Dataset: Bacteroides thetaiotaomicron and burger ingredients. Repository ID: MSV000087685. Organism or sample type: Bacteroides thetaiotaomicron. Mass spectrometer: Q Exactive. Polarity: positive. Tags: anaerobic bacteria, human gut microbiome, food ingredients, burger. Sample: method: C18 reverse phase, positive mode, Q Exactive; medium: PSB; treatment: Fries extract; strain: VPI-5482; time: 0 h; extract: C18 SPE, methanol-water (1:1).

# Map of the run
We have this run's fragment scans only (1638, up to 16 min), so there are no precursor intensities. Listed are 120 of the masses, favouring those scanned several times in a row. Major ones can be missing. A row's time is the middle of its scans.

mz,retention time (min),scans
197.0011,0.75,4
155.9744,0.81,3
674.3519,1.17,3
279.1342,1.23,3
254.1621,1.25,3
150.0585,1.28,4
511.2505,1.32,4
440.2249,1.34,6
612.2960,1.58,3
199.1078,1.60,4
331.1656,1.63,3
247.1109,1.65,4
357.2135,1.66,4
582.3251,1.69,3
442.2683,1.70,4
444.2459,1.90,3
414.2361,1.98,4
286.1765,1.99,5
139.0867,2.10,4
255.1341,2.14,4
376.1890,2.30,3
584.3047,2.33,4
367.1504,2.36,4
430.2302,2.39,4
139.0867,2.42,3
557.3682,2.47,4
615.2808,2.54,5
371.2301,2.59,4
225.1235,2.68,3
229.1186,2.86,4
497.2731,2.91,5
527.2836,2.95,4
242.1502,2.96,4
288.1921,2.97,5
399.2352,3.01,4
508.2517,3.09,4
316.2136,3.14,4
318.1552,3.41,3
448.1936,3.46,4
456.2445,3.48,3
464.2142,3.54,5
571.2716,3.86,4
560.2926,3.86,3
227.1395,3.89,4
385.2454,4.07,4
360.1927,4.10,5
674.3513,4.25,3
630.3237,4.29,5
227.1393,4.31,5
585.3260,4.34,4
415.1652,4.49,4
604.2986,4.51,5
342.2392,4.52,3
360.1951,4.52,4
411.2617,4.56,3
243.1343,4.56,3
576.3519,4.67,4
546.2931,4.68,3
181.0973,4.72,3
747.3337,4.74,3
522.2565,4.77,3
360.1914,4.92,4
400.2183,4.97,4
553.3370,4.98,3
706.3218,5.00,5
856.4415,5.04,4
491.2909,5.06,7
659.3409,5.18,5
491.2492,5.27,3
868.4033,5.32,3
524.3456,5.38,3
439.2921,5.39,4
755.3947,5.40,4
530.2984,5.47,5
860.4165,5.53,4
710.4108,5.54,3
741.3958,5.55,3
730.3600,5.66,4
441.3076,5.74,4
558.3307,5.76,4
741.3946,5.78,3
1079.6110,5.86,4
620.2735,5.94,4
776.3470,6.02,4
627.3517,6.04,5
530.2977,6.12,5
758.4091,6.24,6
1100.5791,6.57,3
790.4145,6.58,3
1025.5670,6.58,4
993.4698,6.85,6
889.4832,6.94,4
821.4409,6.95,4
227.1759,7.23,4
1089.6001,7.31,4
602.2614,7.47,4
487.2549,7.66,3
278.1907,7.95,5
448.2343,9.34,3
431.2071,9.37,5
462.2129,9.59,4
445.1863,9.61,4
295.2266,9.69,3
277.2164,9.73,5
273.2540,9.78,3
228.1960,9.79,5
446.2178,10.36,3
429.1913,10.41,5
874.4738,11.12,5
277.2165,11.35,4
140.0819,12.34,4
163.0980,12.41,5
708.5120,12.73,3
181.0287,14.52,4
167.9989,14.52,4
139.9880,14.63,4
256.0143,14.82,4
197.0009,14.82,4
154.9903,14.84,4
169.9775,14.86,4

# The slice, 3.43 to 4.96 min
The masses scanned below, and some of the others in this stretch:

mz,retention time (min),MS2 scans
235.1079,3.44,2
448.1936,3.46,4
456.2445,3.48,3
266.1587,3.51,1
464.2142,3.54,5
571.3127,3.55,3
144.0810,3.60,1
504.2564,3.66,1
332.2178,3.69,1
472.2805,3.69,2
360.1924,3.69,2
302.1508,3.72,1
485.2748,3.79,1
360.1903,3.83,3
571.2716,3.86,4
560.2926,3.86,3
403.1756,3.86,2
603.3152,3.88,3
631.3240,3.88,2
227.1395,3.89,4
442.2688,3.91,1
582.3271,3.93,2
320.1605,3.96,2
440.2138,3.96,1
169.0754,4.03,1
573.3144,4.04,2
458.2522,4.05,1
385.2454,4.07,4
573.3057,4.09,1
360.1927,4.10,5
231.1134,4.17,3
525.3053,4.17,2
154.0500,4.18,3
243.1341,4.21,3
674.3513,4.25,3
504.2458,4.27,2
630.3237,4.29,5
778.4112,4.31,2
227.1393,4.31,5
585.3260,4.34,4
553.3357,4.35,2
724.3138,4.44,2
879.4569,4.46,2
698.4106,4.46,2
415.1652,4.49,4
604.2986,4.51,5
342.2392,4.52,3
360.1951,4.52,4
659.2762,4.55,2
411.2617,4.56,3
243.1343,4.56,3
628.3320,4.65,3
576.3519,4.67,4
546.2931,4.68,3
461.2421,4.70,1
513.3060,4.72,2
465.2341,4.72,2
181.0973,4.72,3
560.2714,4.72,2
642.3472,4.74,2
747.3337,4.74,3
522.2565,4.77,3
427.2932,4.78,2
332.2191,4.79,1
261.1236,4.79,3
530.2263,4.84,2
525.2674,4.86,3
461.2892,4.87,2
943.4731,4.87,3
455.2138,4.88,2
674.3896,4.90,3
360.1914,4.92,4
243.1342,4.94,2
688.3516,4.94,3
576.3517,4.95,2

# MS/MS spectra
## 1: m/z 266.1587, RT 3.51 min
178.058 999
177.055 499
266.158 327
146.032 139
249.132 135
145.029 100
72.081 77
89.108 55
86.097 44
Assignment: Neutral losses: NH3 to 249.132. Small ions: 89.108 C4H13N2+, 72.081 C4H10N+.

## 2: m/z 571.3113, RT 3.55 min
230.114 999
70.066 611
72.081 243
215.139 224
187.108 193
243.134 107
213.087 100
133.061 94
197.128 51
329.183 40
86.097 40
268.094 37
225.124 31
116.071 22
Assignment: Small ions: 72.081 C4H10N+, 70.066 C4H8N+. Commonly read as 70.066 (proline immonium), though other structures fit.

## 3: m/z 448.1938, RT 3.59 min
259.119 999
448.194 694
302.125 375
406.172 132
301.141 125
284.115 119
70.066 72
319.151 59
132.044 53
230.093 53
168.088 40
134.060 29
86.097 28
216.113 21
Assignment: Tentatively NC1=NC2NCC(CNc3ccc(C(=O)NC(CCC(=O)O)C(=O)O)cc3)NC2C(=O)N1 (C19H25N7O6, [M+H]+).
Annotated peaks: 448.194 C19H26N7O6+ precursor; 406.172 C18H24N5O6+; 319.151 C14H19N6O3+; 302.125 C14H16N5O3+; 301.141 C14H17N6O2+; 284.115 C14H14N5O2+; 259.119 C13H15N4O2+; 230.093 C12H12N3O2+; 132.044 C8H6NO+; 70.066 C4H8N+
Ranked candidates for C19H25N7O6 [M+H]+: 0.60 NC1=NC2NCC(CNc3ccc(C(=O)NC(CCC(=O)O)C(=O)O)cc3)NC2C(=O)N1; 0.40 other

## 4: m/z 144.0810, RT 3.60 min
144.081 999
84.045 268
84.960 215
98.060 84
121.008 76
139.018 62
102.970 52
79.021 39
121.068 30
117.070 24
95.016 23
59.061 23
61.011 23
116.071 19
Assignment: Tentative composition C10H10N+. Possibly formed in the source.

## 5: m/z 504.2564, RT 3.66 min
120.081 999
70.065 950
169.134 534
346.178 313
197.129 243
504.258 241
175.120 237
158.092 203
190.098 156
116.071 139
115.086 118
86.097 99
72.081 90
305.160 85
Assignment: Small ions: 169.134 C9H17N2O+, 158.092 C6H12N3O2+, 120.081 C8H10N+, 116.071 C5H10NO2+, 115.086 C5H11N2O+, 86.097 C5H12N+, 72.081 C4H10N+, 70.065 C4H8N+. Commonly read as 120.081 (phenylalanine immonium), 70.065 (proline immonium), though other structures fit. Ranked ion formulas (unconfirmed): C22H38N3O10+ 0.09.

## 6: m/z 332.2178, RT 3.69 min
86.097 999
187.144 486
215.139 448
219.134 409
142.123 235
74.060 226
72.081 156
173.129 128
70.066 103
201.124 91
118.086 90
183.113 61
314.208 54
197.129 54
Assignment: Tentatively Ile-Thr-Val, CCC(C)C(N)C(=O)NC(C(=O)NC(C(=O)O)C(C)C)C(C)O or a related isomer (C15H29N3O5, [M+H]+).
Annotated peaks: 314.208 C15H28N3O4+; 219.134 C9H19N2O4+; 215.139 C10H19N2O3+; 201.124 C9H17N2O3+; 197.129 C10H17N2O2+; 187.144 C9H19N2O2+; 183.113 C9H15N2O2+; 173.129 C8H17N2O2+; 142.123 C8H16NO+; 118.086 C5H12NO2+; 86.097 C5H12N+; 74.060 C3H8NO+; 72.081 C4H10N+; 70.066 C4H8N+
Ranked candidates for C15H29N3O5 [M+H]+: 0.41 Ile-Thr-Val, CCC(C)C(N)C(=O)NC(C(=O)NC(C(=O)O)C(C)C)C(C)O; 0.07 Leu-Thr-Val, CC(C)CC(N)C(=O)NC(C(=O)NC(C(=O)O)C(C)C)C(C)O; 0.52 other

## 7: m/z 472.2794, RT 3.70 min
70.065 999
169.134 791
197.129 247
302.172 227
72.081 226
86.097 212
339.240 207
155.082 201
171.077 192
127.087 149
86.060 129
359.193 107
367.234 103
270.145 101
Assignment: Small ions: 171.077 C7H11N2O3+, 169.134 C9H17N2O+, 155.082 C7H11N2O2+, 127.087 C6H11N2O+, 86.097 C5H12N+, 86.060 C4H8NO+, 72.081 C4H10N+, 70.065 C4H8N+. Commonly read as 86.097 (leucine or isoleucine immonium), 70.065 (proline immonium), though other structures fit.

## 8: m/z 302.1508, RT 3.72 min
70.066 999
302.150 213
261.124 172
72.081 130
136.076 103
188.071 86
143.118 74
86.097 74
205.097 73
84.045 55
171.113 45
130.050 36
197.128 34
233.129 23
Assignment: [M+H]+ of C16H19N3O3; probably prolyltryptophan, O=C(O)C(Cc1c[nH]c2ccccc12)NC(=O)C1CCCN1 or a near isomer.
Annotated peaks: 302.150 C16H20N3O3+ precursor; 261.124 C14H17N2O3+; 205.097 C11H13N2O2+; 188.071 C11H10NO2+; 171.113 C8H15N2O2+; 143.118 C7H15N2O+; 136.076 C8H10NO+; 86.097 C5H12N+; 84.045 C4H6NO+; 72.081 C4H10N+; 70.066 C4H8N+

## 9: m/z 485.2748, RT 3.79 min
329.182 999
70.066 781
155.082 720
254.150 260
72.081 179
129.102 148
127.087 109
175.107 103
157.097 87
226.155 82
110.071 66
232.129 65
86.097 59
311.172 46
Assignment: Small ions: 157.097 C7H13N2O2+, 155.082 C7H11N2O2+, 129.102 C6H13N2O+, 127.087 C6H11N2O+, 110.071 C5H8N3+, 86.097 C5H12N+, 72.081 C4H10N+, 70.066 C4H8N+. Commonly read as 70.066 (proline immonium), though other structures fit.

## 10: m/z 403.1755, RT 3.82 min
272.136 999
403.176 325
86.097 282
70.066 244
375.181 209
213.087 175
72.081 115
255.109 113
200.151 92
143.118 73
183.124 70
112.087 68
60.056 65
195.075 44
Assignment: Tentative composition C15H27N6O5S+.
Annotated peaks: 403.176 C15H27N6O5S+ precursor; 375.181 C14H27N6O4S+; 272.136 C10H18N5O4+; 255.109 C10H15N4O4+; 213.087 C9H13N2O4+; 200.151 C8H18N5O+; 183.124 C8H15N4O+; 143.118 C7H15N2O+; 112.087 C5H10N3+; 86.097 C5H12N+; 72.081 C4H10N+; 70.066 C4H8N+
Ranked candidates for C15H28N6O6S [M+H-H2O]+: 0.47 Arg-Asp-Met, CSCCC(NC(=O)C(CC(=O)O)NC(=O)C(N)CCCN=C(N)N)C(=O)O; 0.53 other

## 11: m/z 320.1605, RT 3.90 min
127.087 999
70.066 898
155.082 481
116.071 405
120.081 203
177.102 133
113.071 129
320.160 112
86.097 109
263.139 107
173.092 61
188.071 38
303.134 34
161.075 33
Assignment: Tentatively Gly-Phe-Pro, NCC(=O)NC(Cc1ccccc1)C(=O)N1CCCC1C(=O)O or a related isomer (C16H21N3O4, [M+H]+).
Annotated peaks: 320.160 C16H22N3O4+ precursor; 263.139 C14H19N2O3+; 177.102 C10H13N2O+; 173.092 C7H13N2O3+; 155.082 C7H11N2O2+; 127.087 C6H11N2O+; 120.081 C8H10N+; 116.071 C5H10NO2+; 113.071 C5H9N2O+; 86.097 C5H12N+; 70.066 C4H8N+
Ranked candidates for C16H21N3O4 [M+H]+: 0.34 Gly-Phe-Pro, NCC(=O)NC(Cc1ccccc1)C(=O)N1CCCC1C(=O)O; 0.15 Gly-Pro-Phe, NCC(=O)N1CCCC1C(=O)NC(Cc1ccccc1)C(=O)O; 0.51 other

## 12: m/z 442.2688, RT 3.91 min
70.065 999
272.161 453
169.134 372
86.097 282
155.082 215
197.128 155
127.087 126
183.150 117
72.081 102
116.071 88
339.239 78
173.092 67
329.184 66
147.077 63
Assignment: Tentatively CCC(C)C(N)C(=O)N1CCCC1C(=O)NCC(=O)NC(C(=O)NCC(=O)O)C(C)C or a related isomer (C20H35N5O6, [M+H]+).
Annotated peaks: 339.239 C17H31N4O3+; 272.161 C12H22N3O4+; 197.128 C10H17N2O2+; 183.150 C10H19N2O+; 173.092 C7H13N2O3+; 169.134 C9H17N2O+; 155.082 C7H11N2O2+; 147.077 C5H11N2O3+; 127.087 C6H11N2O+; 116.071 C5H10NO2+; 86.097 C5H12N+; 72.081 C4H10N+; 70.065 C4H8N+

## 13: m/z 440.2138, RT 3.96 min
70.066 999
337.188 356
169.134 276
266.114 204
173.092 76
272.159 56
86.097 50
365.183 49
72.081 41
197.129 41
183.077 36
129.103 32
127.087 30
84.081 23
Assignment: Ion C19H30N5O7+, likely [M+H]+ of C19H29N5O7; structure open. Class: Polypeptides. This scan alone may not settle the call.
Annotated peaks: 365.183 C17H25N4O5+; 337.188 C16H25N4O4+; 266.114 C12H16N3O4+; 197.129 C10H17N2O2+; 173.092 C7H13N2O3+; 169.134 C9H17N2O+; 86.097 C5H12N+; 72.081 C4H10N+; 70.066 C4H8N+
Ranked candidates for C19H29N5O7 [M+H]+: 0.18 CC(C)C(NC(=O)C1CCCN1C(=O)CNC(=O)C1CCC(=O)N1)C(=O)NCC(=O)O (in silico); 0.82 other

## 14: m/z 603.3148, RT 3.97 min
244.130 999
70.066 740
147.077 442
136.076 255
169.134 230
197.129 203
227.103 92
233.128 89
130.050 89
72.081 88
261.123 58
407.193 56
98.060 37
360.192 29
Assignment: [M+H]+ of C29H42N6O8; probably CC(C)C(N)C(=O)N1CCCC1C(=O)NC(Cc1ccc(O)cc1)C(=O)N1CCCC1C(=O)NC(CCC(N)=O)C(=O)O or a near isomer.
Annotated peaks: 407.193 C19H27N4O6+; 261.123 C14H17N2O3+; 244.130 C10H18N3O4+; 233.128 C13H17N2O2+; 227.103 C10H15N2O4+; 197.129 C10H17N2O2+; 169.134 C9H17N2O+; 147.077 C5H11N2O3+; 136.076 C8H10NO+; 130.050 C5H8NO3+; 72.081 C4H10N+; 70.066 C4H8N+

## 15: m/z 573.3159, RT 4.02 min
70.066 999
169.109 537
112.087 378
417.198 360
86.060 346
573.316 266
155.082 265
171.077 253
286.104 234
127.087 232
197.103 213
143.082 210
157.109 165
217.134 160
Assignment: Tentatively NC(N)=NCCCC(N)C(=O)NCC(=O)N1CCCC1C(=O)NC(Cc1ccccc1)C(=O)N1CCCC1C(=O)O or a related isomer (C27H40N8O6, [M+H]+).
Annotated peaks: 573.316 C27H41N8O6+ precursor; 286.104 C11H16N3O6+; 217.134 C13H17N2O+; 197.103 C8H13N4O2+; 171.077 C7H11N2O3+; 169.109 C7H13N4O+; 157.109 C6H13N4O+; 155.082 C7H11N2O2+; 143.082 C6H11N2O2+; 127.087 C6H11N2O+; 112.087 C5H10N3+; 86.060 C4H8NO+; 70.066 C4H8N+
Ranked candidates for C27H40N8O6 [M+H]+: 0.42 NC(N)=NCCCC(N)C(=O)NCC(=O)N1CCCC1C(=O)NC(Cc1ccccc1)C(=O)N1CCCC1C(=O)O; 0.58 other

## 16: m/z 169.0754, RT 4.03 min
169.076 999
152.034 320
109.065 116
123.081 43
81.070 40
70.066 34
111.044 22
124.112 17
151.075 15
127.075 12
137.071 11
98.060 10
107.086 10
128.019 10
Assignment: Small ions: 123.081 C8H11O+, 111.044 C6H7O2+, 109.065 C7H9O+.

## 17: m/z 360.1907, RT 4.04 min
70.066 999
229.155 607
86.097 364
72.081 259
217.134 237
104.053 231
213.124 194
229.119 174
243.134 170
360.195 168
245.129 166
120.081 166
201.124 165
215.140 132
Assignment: Tentative composition C19H26N3O4+. This scan alone may not settle the call.
Annotated peaks: 360.195 C19H26N3O4+ precursor; 245.129 C14H17N2O2+; 243.134 C11H19N2O4+; 229.155 C11H21N2O3+; 229.119 C10H17N2O4+; 217.134 C13H17N2O+; 215.140 C10H19N2O3+; 213.124 C10H17N2O3+; 201.124 C9H17N2O3+; 120.081 C8H10N+; 86.097 C5H12N+; 72.081 C4H10N+; 70.066 C4H8N+
Ranked candidates for C19H25N3O4 [M+H]+: 0.33 Phe-Pro-Pro, NC(Cc1ccccc1)C(=O)N1CCCC1C(=O)N1CCCC1C(=O)O; 0.67 other

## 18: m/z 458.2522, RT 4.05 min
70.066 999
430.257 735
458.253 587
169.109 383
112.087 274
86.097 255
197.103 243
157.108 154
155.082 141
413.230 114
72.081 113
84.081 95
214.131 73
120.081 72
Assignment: Tentative composition C22H32N7O4+.
Annotated peaks: 458.253 C22H32N7O4+ precursor; 430.257 C21H32N7O3+; 413.230 C21H29N6O3+; 214.131 C8H16N5O2+; 197.103 C8H13N4O2+; 169.109 C7H13N4O+; 157.108 C6H13N4O+; 155.082 C7H11N2O2+; 120.081 C8H10N+; 112.087 C5H10N3+; 86.097 C5H12N+; 84.081 C5H10N+; 72.081 C4H10N+; 70.066 C4H8N+
Ranked candidates for C22H31N7O4 [M+H]+: 0.08 N=C(N)NCCCC1NC(=O)CNC(=O)C2CCCN2C(=O)C(Cc2ccccc2)NC1=O (in silico); 0.04 N=C(N)NCCCC1NC(=O)C(Cc2ccccc2)NC(=O)C2CCCN2C(=O)CNC1=O (in silico); 0.88 other

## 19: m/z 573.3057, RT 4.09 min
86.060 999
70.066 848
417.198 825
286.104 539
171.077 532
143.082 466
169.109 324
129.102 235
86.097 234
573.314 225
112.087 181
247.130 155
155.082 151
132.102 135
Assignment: Small ions: 171.077 C7H11N2O3+, 169.109 C7H13N4O+, 155.082 C7H11N2O2+, 143.082 C6H11N2O2+, 132.102 C6H14NO2+, 129.102 C6H13N2O+, 112.087 C5H10N3+, 86.097 C5H12N+, 86.060 C4H8NO+, 70.066 C4H8N+. Commonly read as 86.097 (leucine or isoleucine immonium), 70.066 (proline immonium), though other structures fit.

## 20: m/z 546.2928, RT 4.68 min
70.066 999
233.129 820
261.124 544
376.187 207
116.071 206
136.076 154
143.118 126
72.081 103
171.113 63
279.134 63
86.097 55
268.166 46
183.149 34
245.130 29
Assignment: Tentatively CC(N)C(=O)NC(C(=O)N1CCCC1C(=O)NC(Cc1ccc(O)cc1)C(=O)N1CCCC1C(=O)O)C(C)C or a related isomer (C27H39N5O7, [M+H]+).
Annotated peaks: 376.187 C19H26N3O5+; 279.134 C14H19N2O4+; 268.166 C13H22N3O3+; 261.124 C14H17N2O3+; 233.129 C13H17N2O2+; 171.113 C8H15N2O2+; 143.118 C7H15N2O+; 136.076 C8H10NO+; 116.071 C5H10NO2+; 86.097 C5H12N+; 72.081 C4H10N+; 70.066 C4H8N+

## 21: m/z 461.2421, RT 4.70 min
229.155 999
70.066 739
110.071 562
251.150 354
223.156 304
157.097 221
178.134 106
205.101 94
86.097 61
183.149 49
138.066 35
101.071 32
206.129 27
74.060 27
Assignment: Tentative composition C20H37N4O6S+. Class: Carboxylic acids and derivatives. This scan alone may not settle the call.
Annotated peaks: 251.150 C12H19N4O2+; 229.155 C11H21N2O3+; 223.156 C11H19N4O+; 183.149 C10H19N2O+; 178.134 C10H16N3+; 157.097 C7H13N2O2+; 110.071 C5H8N3+; 86.097 C5H12N+; 70.066 C4H8N+

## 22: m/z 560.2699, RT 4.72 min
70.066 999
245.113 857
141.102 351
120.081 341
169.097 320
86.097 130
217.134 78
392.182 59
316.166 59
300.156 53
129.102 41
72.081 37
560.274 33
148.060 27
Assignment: [M+H]+ of C27H37N5O8; probably CC(N)C(=O)N1CCCC1C(=O)NC(Cc1ccccc1)C(=O)N1CCCC1C(=O)NC(CCC(=O)O)C(=O)O or a near isomer.
Annotated peaks: 560.274 C27H38N5O8+ precursor; 392.182 C19H26N3O6+; 316.166 C17H22N3O3+; 300.156 C13H22N3O5+; 245.113 C10H17N2O5+; 217.134 C13H17N2O+; 169.097 C8H13N2O2+; 141.102 C7H13N2O+; 129.102 C6H13N2O+; 120.081 C8H10N+; 86.097 C5H12N+; 70.066 C4H8N+

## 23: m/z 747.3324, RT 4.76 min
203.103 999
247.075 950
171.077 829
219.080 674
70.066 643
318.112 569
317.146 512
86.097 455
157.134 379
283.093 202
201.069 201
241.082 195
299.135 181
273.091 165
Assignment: Small ions: 171.077 C7H11N2O3+, 157.134 C8H17N2O+, 86.097 C5H12N+, 70.066 C4H8N+. Commonly read as 86.097 (leucine or isoleucine immonium), 70.066 (proline immonium), though other structures fit.

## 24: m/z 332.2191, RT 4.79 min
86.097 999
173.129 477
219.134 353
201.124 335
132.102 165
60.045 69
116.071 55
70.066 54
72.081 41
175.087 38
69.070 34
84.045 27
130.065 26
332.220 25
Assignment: Ion C15H30N3O5+, likely [M+H]+ of C15H29N3O5; structure open.
Annotated peaks: 332.220 C15H30N3O5+ precursor; 219.134 C9H19N2O4+; 201.124 C9H17N2O3+; 173.129 C8H17N2O2+; 132.102 C6H14NO2+; 116.071 C5H10NO2+; 86.097 C5H12N+; 72.081 C4H10N+; 70.066 C4H8N+; 60.045 C2H6NO+
Ranked candidates for C15H29N3O5 [M+H]+: 0.11 Ile-Ser-Ile, CCC(C)C(N)C(=O)NC(CO)C(=O)NC(C(=O)O)C(C)CC; 0.06 Leu-Ser-Leu, CC(C)CC(N)C(=O)NC(CO)C(=O)NC(CC(C)C)C(=O)O; 0.04 Ile-Ser-Leu, CCC(C)C(N)C(=O)NC(CO)C(=O)NC(CC(C)C)C(=O)O; 0.04 Leu-Ser-Ile, CCC(C)C(NC(=O)C(CO)NC(=O)C(N)CC(C)C)C(=O)O; 0.75 other

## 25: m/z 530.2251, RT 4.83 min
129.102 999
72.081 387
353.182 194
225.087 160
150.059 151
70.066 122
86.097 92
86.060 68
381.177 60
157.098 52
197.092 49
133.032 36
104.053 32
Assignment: Tentative composition C23H33N5NaO8+. This ion alone may not settle the call.
Annotated peaks: 381.177 C17H25N4O6+; 353.182 C16H25N4O5+; 225.087 C10H13N2O4+; 197.092 C9H13N2O3+; 157.098 C7H13N2O2+; 129.102 C6H13N2O+; 86.097 C5H12N+; 86.060 C4H8NO+; 72.081 C4H10N+; 70.066 C4H8N+

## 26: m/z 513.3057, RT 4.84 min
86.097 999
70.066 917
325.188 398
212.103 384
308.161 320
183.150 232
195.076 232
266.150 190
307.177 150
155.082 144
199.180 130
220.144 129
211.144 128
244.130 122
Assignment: Ion C23H41N6O7+, likely [M+H]+ of C23H40N6O7; structure open.
Annotated peaks: 325.188 C15H25N4O4+; 308.161 C15H22N3O4+; 266.150 C13H20N3O3+; 244.130 C10H18N3O4+; 220.144 C12H18N3O+; 212.103 C9H14N3O3+; 211.144 C11H19N2O2+; 199.180 C11H23N2O+; 195.076 C9H11N2O3+; 183.150 C10H19N2O+; 155.082 C7H11N2O2+; 86.097 C5H12N+; 70.066 C4H8N+

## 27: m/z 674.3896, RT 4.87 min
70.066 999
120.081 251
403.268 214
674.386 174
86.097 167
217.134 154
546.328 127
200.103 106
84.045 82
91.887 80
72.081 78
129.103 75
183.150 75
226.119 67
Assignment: Tentatively CCC(C)C(NC(=O)C(CC(C)C)NC(=O)C1CCCN1C(=O)C(Cc1ccccc1)NC(=O)C(N)CC(N)=O)C(=O)NC(C)C(=O)O or a related isomer (C33H51N7O8, [M+H]+). This scan alone may not settle the call.
Annotated peaks: 674.386 C33H52N7O8+ precursor; 546.328 C28H44N5O6+; 403.268 C17H35N6O5+; 226.119 C10H16N3O3+; 217.134 C13H17N2O+; 200.103 C8H14N3O3+; 183.150 C10H19N2O+; 129.103 C6H13N2O+; 120.081 C8H10N+; 86.097 C5H12N+; 84.045 C4H6NO+; 72.081 C4H10N+; 70.066 C4H8N+

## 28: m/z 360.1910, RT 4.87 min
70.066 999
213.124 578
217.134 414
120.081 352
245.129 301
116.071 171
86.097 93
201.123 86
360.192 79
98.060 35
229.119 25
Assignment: [M+H]+ of C19H25N3O4; probably Phe-Pro-Pro, NC(Cc1ccccc1)C(=O)N1CCCC1C(=O)N1CCCC1C(=O)O or a near isomer.
Annotated peaks: 360.192 C19H26N3O4+ precursor; 245.129 C14H17N2O2+; 217.134 C13H17N2O+; 213.124 C10H17N2O3+; 201.123 C9H17N2O3+; 120.081 C8H10N+; 116.071 C5H10NO2+; 86.097 C5H12N+; 70.066 C4H8N+

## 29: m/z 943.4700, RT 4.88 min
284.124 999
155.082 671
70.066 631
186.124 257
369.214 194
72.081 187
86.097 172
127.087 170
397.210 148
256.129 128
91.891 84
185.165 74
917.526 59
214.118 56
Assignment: Ion C40H67N10O16+, likely [M+H]+ of C40H66N10O16; structure open.
Annotated peaks: 284.124 C12H18N3O5+; 256.129 C11H18N3O4+; 214.118 C9H16N3O3+; 186.124 C8H16N3O2+; 185.165 C10H21N2O+; 155.082 C7H11N2O2+; 127.087 C6H11N2O+; 86.097 C5H12N+; 72.081 C4H10N+; 70.066 C4H8N+

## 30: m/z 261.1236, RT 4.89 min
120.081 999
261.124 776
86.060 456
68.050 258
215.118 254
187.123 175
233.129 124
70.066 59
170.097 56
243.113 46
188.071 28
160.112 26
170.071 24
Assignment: [M+H]+ of C14H16N2O3; probably cyclo(-L-Phe-D-6-Hyp), O=C1C(Cc2ccccc2)N=C(O)C2(O)CCCN12 or a near isomer.
Annotated peaks: 261.124 C14H17N2O3+ precursor; 243.113 C14H15N2O2+; 233.129 C13H17N2O2+; 215.118 C13H15N2O+; 187.123 C12H15N2+; 170.097 C12H12N+; 120.081 C8H10N+; 86.060 C4H8NO+; 70.066 C4H8N+; 68.050 C4H6N+

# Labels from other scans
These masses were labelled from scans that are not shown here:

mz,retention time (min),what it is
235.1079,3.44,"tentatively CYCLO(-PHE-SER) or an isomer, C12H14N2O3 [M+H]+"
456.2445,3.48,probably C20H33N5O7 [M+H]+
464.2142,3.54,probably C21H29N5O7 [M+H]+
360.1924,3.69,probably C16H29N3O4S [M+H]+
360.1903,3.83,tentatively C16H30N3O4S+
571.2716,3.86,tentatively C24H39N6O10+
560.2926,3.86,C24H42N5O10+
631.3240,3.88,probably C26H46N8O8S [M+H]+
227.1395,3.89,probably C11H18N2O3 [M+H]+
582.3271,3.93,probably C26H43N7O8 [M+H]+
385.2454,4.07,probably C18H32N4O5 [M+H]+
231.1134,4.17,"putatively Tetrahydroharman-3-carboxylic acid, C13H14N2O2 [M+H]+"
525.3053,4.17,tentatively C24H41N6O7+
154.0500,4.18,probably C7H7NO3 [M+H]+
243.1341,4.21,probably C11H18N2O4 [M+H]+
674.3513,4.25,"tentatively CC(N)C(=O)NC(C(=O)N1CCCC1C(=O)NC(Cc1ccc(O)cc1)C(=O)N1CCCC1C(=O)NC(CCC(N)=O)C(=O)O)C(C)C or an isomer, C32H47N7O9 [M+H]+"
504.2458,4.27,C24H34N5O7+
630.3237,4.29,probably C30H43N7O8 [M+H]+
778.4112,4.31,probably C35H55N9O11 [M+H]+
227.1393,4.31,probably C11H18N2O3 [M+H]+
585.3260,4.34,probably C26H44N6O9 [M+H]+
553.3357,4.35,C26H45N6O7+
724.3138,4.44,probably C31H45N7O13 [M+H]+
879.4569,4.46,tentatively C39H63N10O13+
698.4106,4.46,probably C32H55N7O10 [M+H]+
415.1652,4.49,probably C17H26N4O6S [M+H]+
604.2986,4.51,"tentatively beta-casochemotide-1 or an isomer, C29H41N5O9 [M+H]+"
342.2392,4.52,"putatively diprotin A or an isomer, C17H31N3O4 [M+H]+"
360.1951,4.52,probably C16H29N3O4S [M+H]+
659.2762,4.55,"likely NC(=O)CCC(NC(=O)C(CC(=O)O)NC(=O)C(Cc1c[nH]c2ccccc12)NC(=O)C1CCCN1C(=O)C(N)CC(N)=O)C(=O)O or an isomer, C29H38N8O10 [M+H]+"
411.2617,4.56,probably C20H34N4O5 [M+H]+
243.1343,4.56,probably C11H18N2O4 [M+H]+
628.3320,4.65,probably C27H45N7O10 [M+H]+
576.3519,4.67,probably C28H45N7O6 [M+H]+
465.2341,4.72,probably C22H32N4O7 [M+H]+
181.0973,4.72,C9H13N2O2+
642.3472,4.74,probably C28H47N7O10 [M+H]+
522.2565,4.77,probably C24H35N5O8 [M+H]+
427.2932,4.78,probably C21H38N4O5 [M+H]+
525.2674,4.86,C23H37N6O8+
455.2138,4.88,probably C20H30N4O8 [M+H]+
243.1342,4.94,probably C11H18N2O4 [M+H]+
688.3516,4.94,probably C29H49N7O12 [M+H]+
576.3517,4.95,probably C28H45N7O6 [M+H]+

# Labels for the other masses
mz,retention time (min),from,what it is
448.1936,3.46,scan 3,"tentatively NC1=NC2NCC(CNc3ccc(C(=O)NC(CCC(=O)O)C(=O)O)cc3)NC2C(=O)N1, C19H25N7O6 [M+H]+"
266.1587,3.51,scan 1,unknown
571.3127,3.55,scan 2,unknown
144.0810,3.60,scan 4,tentatively C10H10N+
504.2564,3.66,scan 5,unknown
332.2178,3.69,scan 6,"tentatively Ile-Thr-Val or an isomer, C15H29N3O5 [M+H]+"
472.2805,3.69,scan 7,unknown
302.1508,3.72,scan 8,"likely prolyltryptophan or an isomer, C16H19N3O3 [M+H]+"
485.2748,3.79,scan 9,unknown
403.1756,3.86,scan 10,tentatively C15H27N6O5S+
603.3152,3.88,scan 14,"likely CC(C)C(N)C(=O)N1CCCC1C(=O)NC(Cc1ccc(O)cc1)C(=O)N1CCCC1C(=O)NC(CCC(N)=O)C(=O)O or an isomer, C29H42N6O8 [M+H]+"
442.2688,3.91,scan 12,"tentatively CCC(C)C(N)C(=O)N1CCCC1C(=O)NCC(=O)NC(C(=O)NCC(=O)O)C(C)C or an isomer, C20H35N5O6 [M+H]+"
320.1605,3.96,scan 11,"tentatively Gly-Phe-Pro or an isomer, C16H21N3O4 [M+H]+"
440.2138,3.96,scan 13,probably C19H29N5O7 [M+H]+
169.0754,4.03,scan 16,unknown
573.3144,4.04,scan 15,"tentatively NC(N)=NCCCC(N)C(=O)NCC(=O)N1CCCC1C(=O)NC(Cc1ccccc1)C(=O)N1CCCC1C(=O)O or an isomer, C27H40N8O6 [M+H]+"
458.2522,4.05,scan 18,tentatively C22H32N7O4+
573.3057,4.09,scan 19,unknown
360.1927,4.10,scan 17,tentatively C19H26N3O4+
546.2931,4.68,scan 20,"tentatively CC(N)C(=O)NC(C(=O)N1CCCC1C(=O)NC(Cc1ccc(O)cc1)C(=O)N1CCCC1C(=O)O)C(C)C or an isomer, C27H39N5O7 [M+H]+"
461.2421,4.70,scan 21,tentatively C20H37N4O6S+
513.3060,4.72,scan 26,probably C23H40N6O7 [M+H]+
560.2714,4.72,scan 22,"likely CC(N)C(=O)N1CCCC1C(=O)NC(Cc1ccccc1)C(=O)N1CCCC1C(=O)NC(CCC(=O)O)C(=O)O or an isomer, C27H37N5O8 [M+H]+"
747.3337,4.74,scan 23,unknown
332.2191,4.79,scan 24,probably C15H29N3O5 [M+H]+
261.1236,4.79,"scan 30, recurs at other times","likely cyclo(-L-Phe-D-6-Hyp) or an isomer, C14H16N2O3 [M+H]+ (perhaps background, or a peak's tail)"
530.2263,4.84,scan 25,tentatively C23H33N5NaO8+
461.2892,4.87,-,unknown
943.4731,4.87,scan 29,probably C40H66N10O16 [M+H]+
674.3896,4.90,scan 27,"tentatively CCC(C)C(NC(=O)C(CC(C)C)NC(=O)C1CCCN1C(=O)C(Cc1ccccc1)NC(=O)C(N)CC(N)=O)C(=O)NC(C)C(=O)O or an isomer, C33H51N7O8 [M+H]+"
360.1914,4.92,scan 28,"likely Phe-Pro-Pro or an isomer, C19H25N3O4 [M+H]+"